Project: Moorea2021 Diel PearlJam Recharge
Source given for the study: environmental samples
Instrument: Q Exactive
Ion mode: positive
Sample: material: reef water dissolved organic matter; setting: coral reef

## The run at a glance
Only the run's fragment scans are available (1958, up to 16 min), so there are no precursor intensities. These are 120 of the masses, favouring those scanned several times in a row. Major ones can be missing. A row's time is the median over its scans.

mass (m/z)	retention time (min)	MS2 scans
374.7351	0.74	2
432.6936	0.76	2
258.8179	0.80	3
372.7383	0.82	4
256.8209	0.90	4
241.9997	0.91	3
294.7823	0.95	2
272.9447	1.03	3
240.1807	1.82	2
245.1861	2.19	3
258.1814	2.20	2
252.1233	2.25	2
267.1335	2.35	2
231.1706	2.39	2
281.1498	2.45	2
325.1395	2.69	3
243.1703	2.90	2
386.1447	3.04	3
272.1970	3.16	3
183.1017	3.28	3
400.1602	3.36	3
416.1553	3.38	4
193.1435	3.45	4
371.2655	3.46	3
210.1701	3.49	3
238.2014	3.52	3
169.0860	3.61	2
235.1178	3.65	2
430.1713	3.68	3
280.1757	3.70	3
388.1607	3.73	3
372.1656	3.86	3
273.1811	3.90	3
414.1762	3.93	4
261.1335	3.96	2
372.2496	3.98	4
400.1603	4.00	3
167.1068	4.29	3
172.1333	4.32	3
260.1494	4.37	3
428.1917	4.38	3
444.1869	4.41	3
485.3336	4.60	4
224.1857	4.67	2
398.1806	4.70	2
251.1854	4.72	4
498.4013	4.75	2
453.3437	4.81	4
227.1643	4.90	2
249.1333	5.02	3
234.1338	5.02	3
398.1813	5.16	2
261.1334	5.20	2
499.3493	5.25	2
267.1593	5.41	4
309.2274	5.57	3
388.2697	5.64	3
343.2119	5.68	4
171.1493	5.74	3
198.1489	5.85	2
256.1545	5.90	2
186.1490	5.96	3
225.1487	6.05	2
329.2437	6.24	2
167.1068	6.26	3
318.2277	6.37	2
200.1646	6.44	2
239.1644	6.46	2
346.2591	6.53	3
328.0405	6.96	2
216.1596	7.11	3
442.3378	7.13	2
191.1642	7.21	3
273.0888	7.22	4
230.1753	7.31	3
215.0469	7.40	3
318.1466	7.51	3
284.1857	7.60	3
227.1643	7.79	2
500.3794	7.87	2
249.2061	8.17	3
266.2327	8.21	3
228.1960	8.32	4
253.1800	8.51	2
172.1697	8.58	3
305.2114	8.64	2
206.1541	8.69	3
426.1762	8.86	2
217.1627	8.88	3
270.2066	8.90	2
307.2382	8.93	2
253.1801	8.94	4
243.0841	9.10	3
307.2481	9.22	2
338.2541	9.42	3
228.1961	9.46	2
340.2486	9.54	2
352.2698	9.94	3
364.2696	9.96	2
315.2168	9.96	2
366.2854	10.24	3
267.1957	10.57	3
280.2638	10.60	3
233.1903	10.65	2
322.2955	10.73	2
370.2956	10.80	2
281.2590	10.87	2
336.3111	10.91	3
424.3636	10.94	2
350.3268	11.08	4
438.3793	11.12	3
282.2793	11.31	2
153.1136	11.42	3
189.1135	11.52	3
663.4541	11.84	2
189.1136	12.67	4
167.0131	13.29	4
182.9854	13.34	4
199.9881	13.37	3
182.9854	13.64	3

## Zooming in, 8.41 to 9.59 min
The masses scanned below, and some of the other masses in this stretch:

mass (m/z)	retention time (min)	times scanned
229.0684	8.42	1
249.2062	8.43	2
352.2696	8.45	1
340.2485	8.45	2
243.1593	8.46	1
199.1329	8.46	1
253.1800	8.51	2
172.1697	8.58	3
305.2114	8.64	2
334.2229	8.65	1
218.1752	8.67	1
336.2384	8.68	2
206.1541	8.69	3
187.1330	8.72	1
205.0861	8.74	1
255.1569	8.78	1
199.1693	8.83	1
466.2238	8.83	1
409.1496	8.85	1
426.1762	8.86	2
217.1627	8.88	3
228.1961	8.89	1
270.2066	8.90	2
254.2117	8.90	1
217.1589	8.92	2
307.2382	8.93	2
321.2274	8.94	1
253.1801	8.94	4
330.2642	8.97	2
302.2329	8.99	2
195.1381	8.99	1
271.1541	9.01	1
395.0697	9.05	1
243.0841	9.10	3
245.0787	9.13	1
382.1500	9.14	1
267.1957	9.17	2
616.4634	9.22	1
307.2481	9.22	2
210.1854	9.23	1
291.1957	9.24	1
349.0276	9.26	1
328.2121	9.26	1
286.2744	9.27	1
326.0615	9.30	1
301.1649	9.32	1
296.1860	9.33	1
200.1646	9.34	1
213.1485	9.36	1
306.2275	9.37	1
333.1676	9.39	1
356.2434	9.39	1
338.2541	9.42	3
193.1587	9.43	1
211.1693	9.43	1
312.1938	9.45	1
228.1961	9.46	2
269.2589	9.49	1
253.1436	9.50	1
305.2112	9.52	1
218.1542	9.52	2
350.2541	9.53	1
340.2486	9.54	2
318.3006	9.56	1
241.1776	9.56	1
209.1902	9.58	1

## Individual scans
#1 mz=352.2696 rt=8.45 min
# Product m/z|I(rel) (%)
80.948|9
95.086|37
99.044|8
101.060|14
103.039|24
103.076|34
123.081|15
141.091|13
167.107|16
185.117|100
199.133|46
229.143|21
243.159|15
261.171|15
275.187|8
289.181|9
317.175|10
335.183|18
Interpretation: Ion C17H38NO6+, likely [M+NH4]+ of C17H34O6; structure open. Confidence 0.89. Likely class: Fatty Acyls. This scan alone may not settle the call.
Structure candidates for C17H34O6 [M+NH4]+, most likely first:
- 2-[2-[2-(2-ethoxyethoxy)ethoxy]ethoxy]ethyl heptanoate, CCCCCCC(=O)OCCOCCOCCOCCOCC (0.18)
- something else (0.82)
Assigned peaks:
- 95.086 = C7H11+
- 99.044 = C5H7O2+
- 101.060 = C5H9O2+
- 103.039 = C4H7O3+
- 103.076 = C5H11O2+
- 123.081 = C8H11O+
- 141.091 = C8H13O2+
- 167.107 = C10H15O2+
- 185.117 = C10H17O3+

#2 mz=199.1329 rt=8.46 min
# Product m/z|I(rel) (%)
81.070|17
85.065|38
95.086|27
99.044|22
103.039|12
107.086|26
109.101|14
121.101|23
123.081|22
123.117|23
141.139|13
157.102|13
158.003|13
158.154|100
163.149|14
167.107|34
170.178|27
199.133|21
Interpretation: Ion C11H19O3+, likely [M+H]+ of C11H18O3; structure open. Confidence 0.87.
Assigned peaks:
- 81.070 = C6H9+
- 85.065 = C5H9O+
- 95.086 = C7H11+
- 99.044 = C5H7O2+
- 103.039 = C4H7O3+ loss of C7H12
- 107.086 = C8H11+ loss of C3H8O3
- 109.101 = C8H13+ loss of C3H6O3
- 121.101 = C9H13+ loss of C2H6O3
- 123.081 = C8H11O+ loss of C3H8O2
- 123.117 = C9H15+ loss of C2H4O3
- 167.107 = C10H15O2+ loss of CH4O
- 199.133 = precursor

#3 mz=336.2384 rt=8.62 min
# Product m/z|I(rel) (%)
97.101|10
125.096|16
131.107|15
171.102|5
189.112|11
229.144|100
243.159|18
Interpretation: Ion C16H34NO6+, likely [M+NH4]+ of C16H30O6; structure open. Much of the strong signal is not assigned to this ion.

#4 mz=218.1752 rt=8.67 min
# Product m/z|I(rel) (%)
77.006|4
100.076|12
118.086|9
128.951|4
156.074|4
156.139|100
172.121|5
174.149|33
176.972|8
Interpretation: Ion C11H24NO3+, likely [M+H]+ of C11H23NO3; structure open. Confidence 0.76.
Assigned peaks:
- 100.076 = C5H10NO+
- 118.086 = C5H12NO2+
- 156.139 = C9H18NO+ loss of C2H6O2
- 174.149 = C9H20NO2+ loss of C2H4O

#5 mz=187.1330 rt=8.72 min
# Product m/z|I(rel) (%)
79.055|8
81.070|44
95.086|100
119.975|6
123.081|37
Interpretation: Ion C10H19O3+, likely [M+H]+ of C10H18O3; structure open. Confidence 0.74.
Assigned peaks:
- 79.055 = C6H7+
- 81.070 = C6H9+
- 95.086 = C7H11+ loss of C3H8O3
- 123.081 = C8H11O+

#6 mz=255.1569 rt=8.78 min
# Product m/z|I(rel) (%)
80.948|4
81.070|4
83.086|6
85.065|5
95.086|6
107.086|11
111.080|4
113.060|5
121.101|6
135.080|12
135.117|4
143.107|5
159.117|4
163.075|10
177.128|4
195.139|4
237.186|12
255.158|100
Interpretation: Ion C12H24NaO4+, likely [M+Na]+ of C12H24O4; structure open. Confidence 0.89.
Assigned peaks:
- 81.070 = C6H9+
- 83.086 = C6H11+
- 85.065 = C5H9O+
- 95.086 = C7H11+
- 107.086 = C8H11+
- 111.080 = C7H11O+
- 113.060 = C6H9O2+
- 121.101 = C9H13+
- 135.080 = C9H11O+
- 135.117 = C10H15+
- 143.107 = C8H15O2+
- 159.117 = C12H15+
- 177.128 = C12H17O+
- 195.139 = C12H19O2+
- 255.158 = precursor

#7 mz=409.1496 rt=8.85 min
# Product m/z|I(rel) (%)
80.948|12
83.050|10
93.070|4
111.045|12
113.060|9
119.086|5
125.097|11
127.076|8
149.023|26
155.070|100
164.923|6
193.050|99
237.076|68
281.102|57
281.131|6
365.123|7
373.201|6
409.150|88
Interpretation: Tentatively O=C1CCCCC(=O)OCCOC(=O)c2ccccc2C(=O)OCCOCCO1 or a related isomer (C20H24O9, [M+H]+). Confidence 0.51. Likely class: Carboxylic acids and derivatives.
Structure candidates for C20H24O9 [M+H]+, most likely first:
- O=C1CCCCC(=O)OCCOC(=O)c2ccccc2C(=O)OCCOCCO1 (0.13)
- O=C1CCCCC(=O)OCCOC(=O)c2cccc(c2)C(=O)OCCOCCO1 (0.11)
- something else (0.76)
Assigned peaks:
- 83.050 = C5H7O+
- 93.070 = C7H9+
- 111.045 = C6H7O2+
- 113.060 = C6H9O2+
- 119.086 = C9H11+
- 125.097 = C8H13O+
- 127.076 = C7H11O2+
- 149.023 = C8H5O3+
- 155.070 = C8H11O3+
- 193.050 = C10H9O4+
- 237.076 = C12H13O5+
- 281.102 = C14H17O6+
- 365.123 = C18H21O8+ loss of C2H4O
- 409.150 = precursor

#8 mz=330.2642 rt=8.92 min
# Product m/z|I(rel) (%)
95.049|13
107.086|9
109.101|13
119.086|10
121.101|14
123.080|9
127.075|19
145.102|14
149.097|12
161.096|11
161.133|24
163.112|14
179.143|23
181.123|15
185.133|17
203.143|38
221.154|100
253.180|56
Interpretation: Tentative composition C18H36NO4+. Confidence 0.75.
Assigned peaks:
- 95.049 = C6H7O+
- 107.086 = C8H11+
- 109.101 = C8H13+
- 119.086 = C9H11+
- 121.101 = C9H13+
- 123.080 = C8H11O+
- 127.075 = C7H11O2+
- 145.102 = C11H13+
- 149.097 = C10H13O+
- 161.096 = C11H13O+
- 161.133 = C12H17+
- 163.112 = C11H15O+
- 179.143 = C12H19O+
- 181.123 = C11H17O2+
- 253.180 = C15H25O3+

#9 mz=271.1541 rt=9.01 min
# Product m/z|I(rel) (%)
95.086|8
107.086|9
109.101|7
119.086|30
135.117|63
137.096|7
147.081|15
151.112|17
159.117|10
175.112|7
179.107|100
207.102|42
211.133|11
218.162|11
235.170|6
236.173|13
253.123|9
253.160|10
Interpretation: Ion C14H23O5+, likely [M+H]+ of C14H22O5; structure open. Confidence 0.84.
Assigned peaks:
- 95.086 = C7H11+
- 107.086 = C8H11+
- 109.101 = C8H13+
- 119.086 = C9H11+
- 135.117 = C10H15+
- 137.096 = C9H13O+
- 147.081 = C10H11O+
- 151.112 = C10H15O+
- 159.117 = C12H15+
- 175.112 = C12H15O+
- 179.107 = C11H15O2+ loss of C3H8O3
- 207.102 = C12H15O3+
- 211.133 = C12H19O3+ loss of C2H4O2

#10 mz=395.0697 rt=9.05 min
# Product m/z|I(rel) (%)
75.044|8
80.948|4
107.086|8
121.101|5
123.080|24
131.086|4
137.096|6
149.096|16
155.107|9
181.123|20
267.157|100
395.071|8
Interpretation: Low-mass fragments fit 155.107 C9H15O2+, 149.096 C10H13O+, 137.096 C9H13O+, 123.080 C8H11O+, 121.101 C9H13+, 107.086 C8H11+, 75.044 C3H7O2+. No confident formula. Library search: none.

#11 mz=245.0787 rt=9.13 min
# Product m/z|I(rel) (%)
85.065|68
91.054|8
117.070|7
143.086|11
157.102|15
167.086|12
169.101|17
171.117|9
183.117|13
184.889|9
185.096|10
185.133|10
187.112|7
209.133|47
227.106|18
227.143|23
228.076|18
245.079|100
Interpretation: Tentative composition C12H14NaO4+. This scan alone may not settle the call.

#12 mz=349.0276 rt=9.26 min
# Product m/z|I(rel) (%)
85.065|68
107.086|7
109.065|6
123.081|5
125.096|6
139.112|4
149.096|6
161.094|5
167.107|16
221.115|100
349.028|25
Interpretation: Low-mass fragments fit 125.096 C8H13O+, 123.081 C8H11O+, 109.065 C7H9O+, 107.086 C8H11+, 85.065 C5H9O+. No confident formula. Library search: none.

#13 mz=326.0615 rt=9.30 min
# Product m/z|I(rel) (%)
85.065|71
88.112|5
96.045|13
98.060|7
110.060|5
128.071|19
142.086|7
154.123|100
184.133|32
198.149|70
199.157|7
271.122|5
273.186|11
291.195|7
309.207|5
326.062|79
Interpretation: Low-mass fragments fit 128.071 C6H10NO2+, 110.060 C6H8NO+, 98.060 C5H8NO+, 96.045 C5H6NO+, 85.065 C5H9O+. No confident formula. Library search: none.

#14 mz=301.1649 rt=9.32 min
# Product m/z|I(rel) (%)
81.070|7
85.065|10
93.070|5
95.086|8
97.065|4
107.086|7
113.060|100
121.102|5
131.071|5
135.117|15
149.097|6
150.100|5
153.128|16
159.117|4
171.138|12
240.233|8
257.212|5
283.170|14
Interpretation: Tentative composition C15H25O6+. Confidence 0.72.
Assigned peaks:
- 81.070 = C6H9+
- 85.065 = C5H9O+
- 93.070 = C7H9+
- 95.086 = C7H11+
- 97.065 = C6H9O+
- 107.086 = C8H11+
- 113.060 = C6H9O2+
- 121.102 = C9H13+
- 131.071 = C6H11O3+
- 135.117 = C10H15+
- 149.097 = C10H13O+
- 153.128 = C10H17O+
- 159.117 = C12H15+
- 171.138 = C10H19O2+

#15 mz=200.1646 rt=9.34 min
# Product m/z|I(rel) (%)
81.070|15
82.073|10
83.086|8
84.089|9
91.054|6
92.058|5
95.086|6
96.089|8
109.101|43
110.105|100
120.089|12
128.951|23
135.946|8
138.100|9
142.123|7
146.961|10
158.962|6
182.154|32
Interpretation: Tentative composition C11H22NO2+.

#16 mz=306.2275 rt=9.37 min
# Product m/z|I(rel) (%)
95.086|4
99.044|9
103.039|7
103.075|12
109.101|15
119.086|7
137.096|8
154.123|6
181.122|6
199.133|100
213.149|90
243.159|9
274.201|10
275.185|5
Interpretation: Tentative composition C15H32NO5+. This ion alone may not settle the call. Confidence 0.90.
Assigned peaks:
- 95.086 = C7H11+
- 99.044 = C5H7O2+
- 103.039 = C4H7O3+
- 103.075 = C5H11O2+
- 109.101 = C8H13+
- 119.086 = C9H11+
- 137.096 = C9H13O+
- 154.123 = C9H16NO+
- 213.149 = C12H21O3+
- 243.159 = C13H23O4+
- 274.201 = C14H28NO4+ loss of CH4O
- 275.185 = C14H27O5+ loss of CH5N

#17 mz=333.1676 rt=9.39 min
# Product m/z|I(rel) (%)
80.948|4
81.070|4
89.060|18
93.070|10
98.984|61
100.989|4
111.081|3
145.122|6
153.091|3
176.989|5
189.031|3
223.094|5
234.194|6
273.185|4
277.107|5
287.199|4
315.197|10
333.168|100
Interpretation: Ion C17H26NaO5+, likely [M+Na]+ of C17H26O5; structure open. Confidence 0.73.
Assigned peaks:
- 81.070 = C6H9+
- 93.070 = C7H9+
- 111.081 = C7H11O+
- 145.122 = C8H17O2+
- 153.091 = C9H13O2+
- 223.094 = C10H16NaO4+
- 333.168 = precursor

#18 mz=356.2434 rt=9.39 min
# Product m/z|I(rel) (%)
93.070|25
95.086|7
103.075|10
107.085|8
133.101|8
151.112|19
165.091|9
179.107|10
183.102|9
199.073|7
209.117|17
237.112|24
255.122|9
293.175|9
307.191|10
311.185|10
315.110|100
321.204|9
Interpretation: Ion C19H34NO5+, likely [M+NH4]+ of C19H30O5; structure open. Much of the strong signal is not assigned to this ion.

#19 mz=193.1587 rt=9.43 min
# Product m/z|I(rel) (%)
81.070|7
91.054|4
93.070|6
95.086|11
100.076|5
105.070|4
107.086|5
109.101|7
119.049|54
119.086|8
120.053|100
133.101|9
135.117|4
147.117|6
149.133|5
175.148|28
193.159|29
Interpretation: The ion is C13H21O+. May be an in-source fragment.

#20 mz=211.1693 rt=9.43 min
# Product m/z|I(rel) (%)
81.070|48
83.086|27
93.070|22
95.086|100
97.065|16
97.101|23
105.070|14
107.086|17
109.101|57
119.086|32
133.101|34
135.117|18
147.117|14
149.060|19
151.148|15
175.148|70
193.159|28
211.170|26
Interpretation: Probably FA 13:1;O, C13H24O3, as [M+H-H2O]+. Confidence 0.71.
Assigned peaks:
- 81.070 = C6H9+
- 83.086 = C6H11+
- 93.070 = C7H9+
- 95.086 = C7H11+
- 97.065 = C6H9O+
- 97.101 = C7H13+
- 105.070 = C8H9+
- 107.086 = C8H11+
- 109.101 = C8H13+
- 133.101 = C10H13+
- 135.117 = C10H15+ loss of C3H8O2
- 147.117 = C11H15+
- 151.148 = C11H19+ loss of C2H4O2
- 175.148 = C13H19+ loss of 2 H2O
- 193.159 = C13H21O+ loss of H2O
- 211.170 = precursor

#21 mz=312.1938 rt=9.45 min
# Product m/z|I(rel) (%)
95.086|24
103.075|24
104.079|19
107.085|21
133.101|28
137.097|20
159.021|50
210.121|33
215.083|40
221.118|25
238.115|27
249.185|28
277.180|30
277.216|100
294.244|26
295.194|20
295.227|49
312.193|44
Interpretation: Low-mass fragments fit 137.097 C9H13O+, 133.101 C10H13+, 107.085 C8H11+, 103.075 C5H11O2+, 95.086 C7H11+. No confident formula. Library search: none.

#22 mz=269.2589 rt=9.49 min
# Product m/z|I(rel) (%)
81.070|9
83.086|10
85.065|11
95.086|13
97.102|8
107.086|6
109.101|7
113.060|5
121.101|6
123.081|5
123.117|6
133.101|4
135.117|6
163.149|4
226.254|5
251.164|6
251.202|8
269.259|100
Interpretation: Neutral losses: HNCO to 226.254. Low-mass fragments fit 123.117 C9H15+, 109.101 C8H13+, 97.102 C7H13+, 95.086 C7H11+, 85.065 C5H9O+, 83.086 C6H11+, 81.070 C6H9+. Formula candidates: C16H33N2O+, score 0.44. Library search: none.

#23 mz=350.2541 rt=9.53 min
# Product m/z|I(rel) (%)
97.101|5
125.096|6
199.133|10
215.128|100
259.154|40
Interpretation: The ion is C17H36NO6+. Much of the strong signal is not assigned to this ion.

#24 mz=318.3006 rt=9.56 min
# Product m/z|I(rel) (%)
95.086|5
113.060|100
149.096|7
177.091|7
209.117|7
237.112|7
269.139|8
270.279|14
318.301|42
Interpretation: Tentative composition C18H40NO3+. Confidence 0.85.
Assigned peaks:
- 95.086 = C7H11+
- 113.060 = C6H9O2+
- 270.279 = C17H36NO+ loss of CH4O2
- 318.301 = precursor

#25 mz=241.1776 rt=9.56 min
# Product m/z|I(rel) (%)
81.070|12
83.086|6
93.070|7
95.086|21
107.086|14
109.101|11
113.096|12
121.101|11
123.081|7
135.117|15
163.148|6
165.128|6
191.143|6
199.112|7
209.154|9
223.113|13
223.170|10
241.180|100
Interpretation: Tentative composition C14H25O3+. Confidence 0.81.
Assigned peaks:
- 81.070 = C6H9+
- 83.086 = C6H11+
- 93.070 = C7H9+
- 95.086 = C7H11+
- 107.086 = C8H11+
- 109.101 = C8H13+
- 113.096 = C7H13O+
- 121.101 = C9H13+
- 123.081 = C8H11O+
- 135.117 = C10H15+
- 163.148 = C12H19+ loss of C2H6O3
- 165.128 = C11H17O+ loss of C3H8O2
- 191.143 = C13H19O+
- 209.154 = C13H21O2+ loss of CH4O
- 223.170 = C14H23O2+ loss of H2O
- 241.180 = precursor

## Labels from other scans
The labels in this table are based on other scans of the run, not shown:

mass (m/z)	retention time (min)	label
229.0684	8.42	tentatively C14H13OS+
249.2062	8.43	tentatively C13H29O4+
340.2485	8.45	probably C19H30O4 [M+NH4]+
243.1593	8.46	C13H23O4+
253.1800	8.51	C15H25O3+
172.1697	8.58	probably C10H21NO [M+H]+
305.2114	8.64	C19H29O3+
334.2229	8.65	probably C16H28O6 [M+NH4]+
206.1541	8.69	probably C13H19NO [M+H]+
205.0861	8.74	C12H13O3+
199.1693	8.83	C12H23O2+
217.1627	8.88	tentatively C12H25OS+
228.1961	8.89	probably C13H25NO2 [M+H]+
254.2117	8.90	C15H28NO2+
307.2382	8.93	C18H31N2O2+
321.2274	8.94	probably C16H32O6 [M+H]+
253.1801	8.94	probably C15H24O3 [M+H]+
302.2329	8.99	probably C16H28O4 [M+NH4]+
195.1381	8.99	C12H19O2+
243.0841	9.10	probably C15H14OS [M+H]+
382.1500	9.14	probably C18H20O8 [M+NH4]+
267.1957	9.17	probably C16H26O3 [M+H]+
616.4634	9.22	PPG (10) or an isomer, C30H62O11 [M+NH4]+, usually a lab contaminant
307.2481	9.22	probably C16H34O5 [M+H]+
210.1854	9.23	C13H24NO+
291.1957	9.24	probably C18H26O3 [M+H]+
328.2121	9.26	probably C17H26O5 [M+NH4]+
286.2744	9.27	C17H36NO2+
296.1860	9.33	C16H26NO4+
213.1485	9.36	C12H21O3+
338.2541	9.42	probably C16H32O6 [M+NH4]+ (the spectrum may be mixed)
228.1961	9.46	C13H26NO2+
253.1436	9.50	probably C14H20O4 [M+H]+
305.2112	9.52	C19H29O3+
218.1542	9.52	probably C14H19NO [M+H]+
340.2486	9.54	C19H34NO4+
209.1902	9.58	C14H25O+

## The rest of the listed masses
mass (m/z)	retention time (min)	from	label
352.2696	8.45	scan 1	probably C17H34O6 [M+NH4]+
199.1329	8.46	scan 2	probably C11H18O3 [M+H]+
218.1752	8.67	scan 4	probably C11H23NO3 [M+H]+
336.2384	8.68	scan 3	probably C16H30O6 [M+NH4]+ (the spectrum may be mixed)
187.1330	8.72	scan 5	probably C10H18O3 [M+H]+
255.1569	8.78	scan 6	probably C12H24O4 [M+Na]+
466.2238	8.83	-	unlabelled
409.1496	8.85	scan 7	tentatively O=C1CCCCC(=O)OCCOC(=O)c2ccccc2C(=O)OCCOCCO1 or an isomer, C20H24O9 [M+H]+, usually a lab contaminant
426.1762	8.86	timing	probably [M+NH4]+ of the molecule that gives 409.1496 (tentatively O=C1CCCCC(=O)OCCOC(=O)c2ccccc2C(=O)OCCOCCO1 or an isomer), usually a lab contaminant
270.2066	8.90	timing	probably [M+NH4]+ of the molecule that gives 253.1801 (C15H24O3)
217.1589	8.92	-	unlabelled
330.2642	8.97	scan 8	tentatively C18H36NO4+
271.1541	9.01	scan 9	probably C14H22O5 [M+H]+
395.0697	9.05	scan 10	unlabelled
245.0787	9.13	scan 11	tentatively C12H14NaO4+
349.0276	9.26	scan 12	unlabelled
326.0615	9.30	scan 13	unlabelled
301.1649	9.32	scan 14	tentatively C15H25O6+
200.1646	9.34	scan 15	tentatively C11H22NO2+
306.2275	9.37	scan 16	tentatively C15H32NO5+
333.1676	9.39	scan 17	probably C17H26O5 [M+Na]+
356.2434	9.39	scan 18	probably C19H30O5 [M+NH4]+ (the spectrum may be mixed)
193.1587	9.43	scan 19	probably C13H21O+
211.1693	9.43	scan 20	likely FA 13:1;O, C13H24O3 [M+H-H2O]+
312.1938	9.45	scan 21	unlabelled
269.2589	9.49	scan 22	unlabelled
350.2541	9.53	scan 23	probably C17H36NO6+ (the spectrum may be mixed)
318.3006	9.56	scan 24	tentatively C18H40NO3+
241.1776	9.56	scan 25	tentatively C14H25O3+

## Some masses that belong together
- At 8.85 min, 2 masses probably come from one molecule, tentatively O=C1CCCCC(=O)OCCOC(=O)c2ccccc2C(=O)OCCOCCO1 or an isomer (C20H24O9), usually a lab contaminant: 409.1496 [M+H]+ and 426.1762 [M+NH4]+.
- At 8.94 min, 2 masses probably come from one molecule, C15H24O3: 253.1801 [M+H]+ and 270.2066 [M+NH4]+.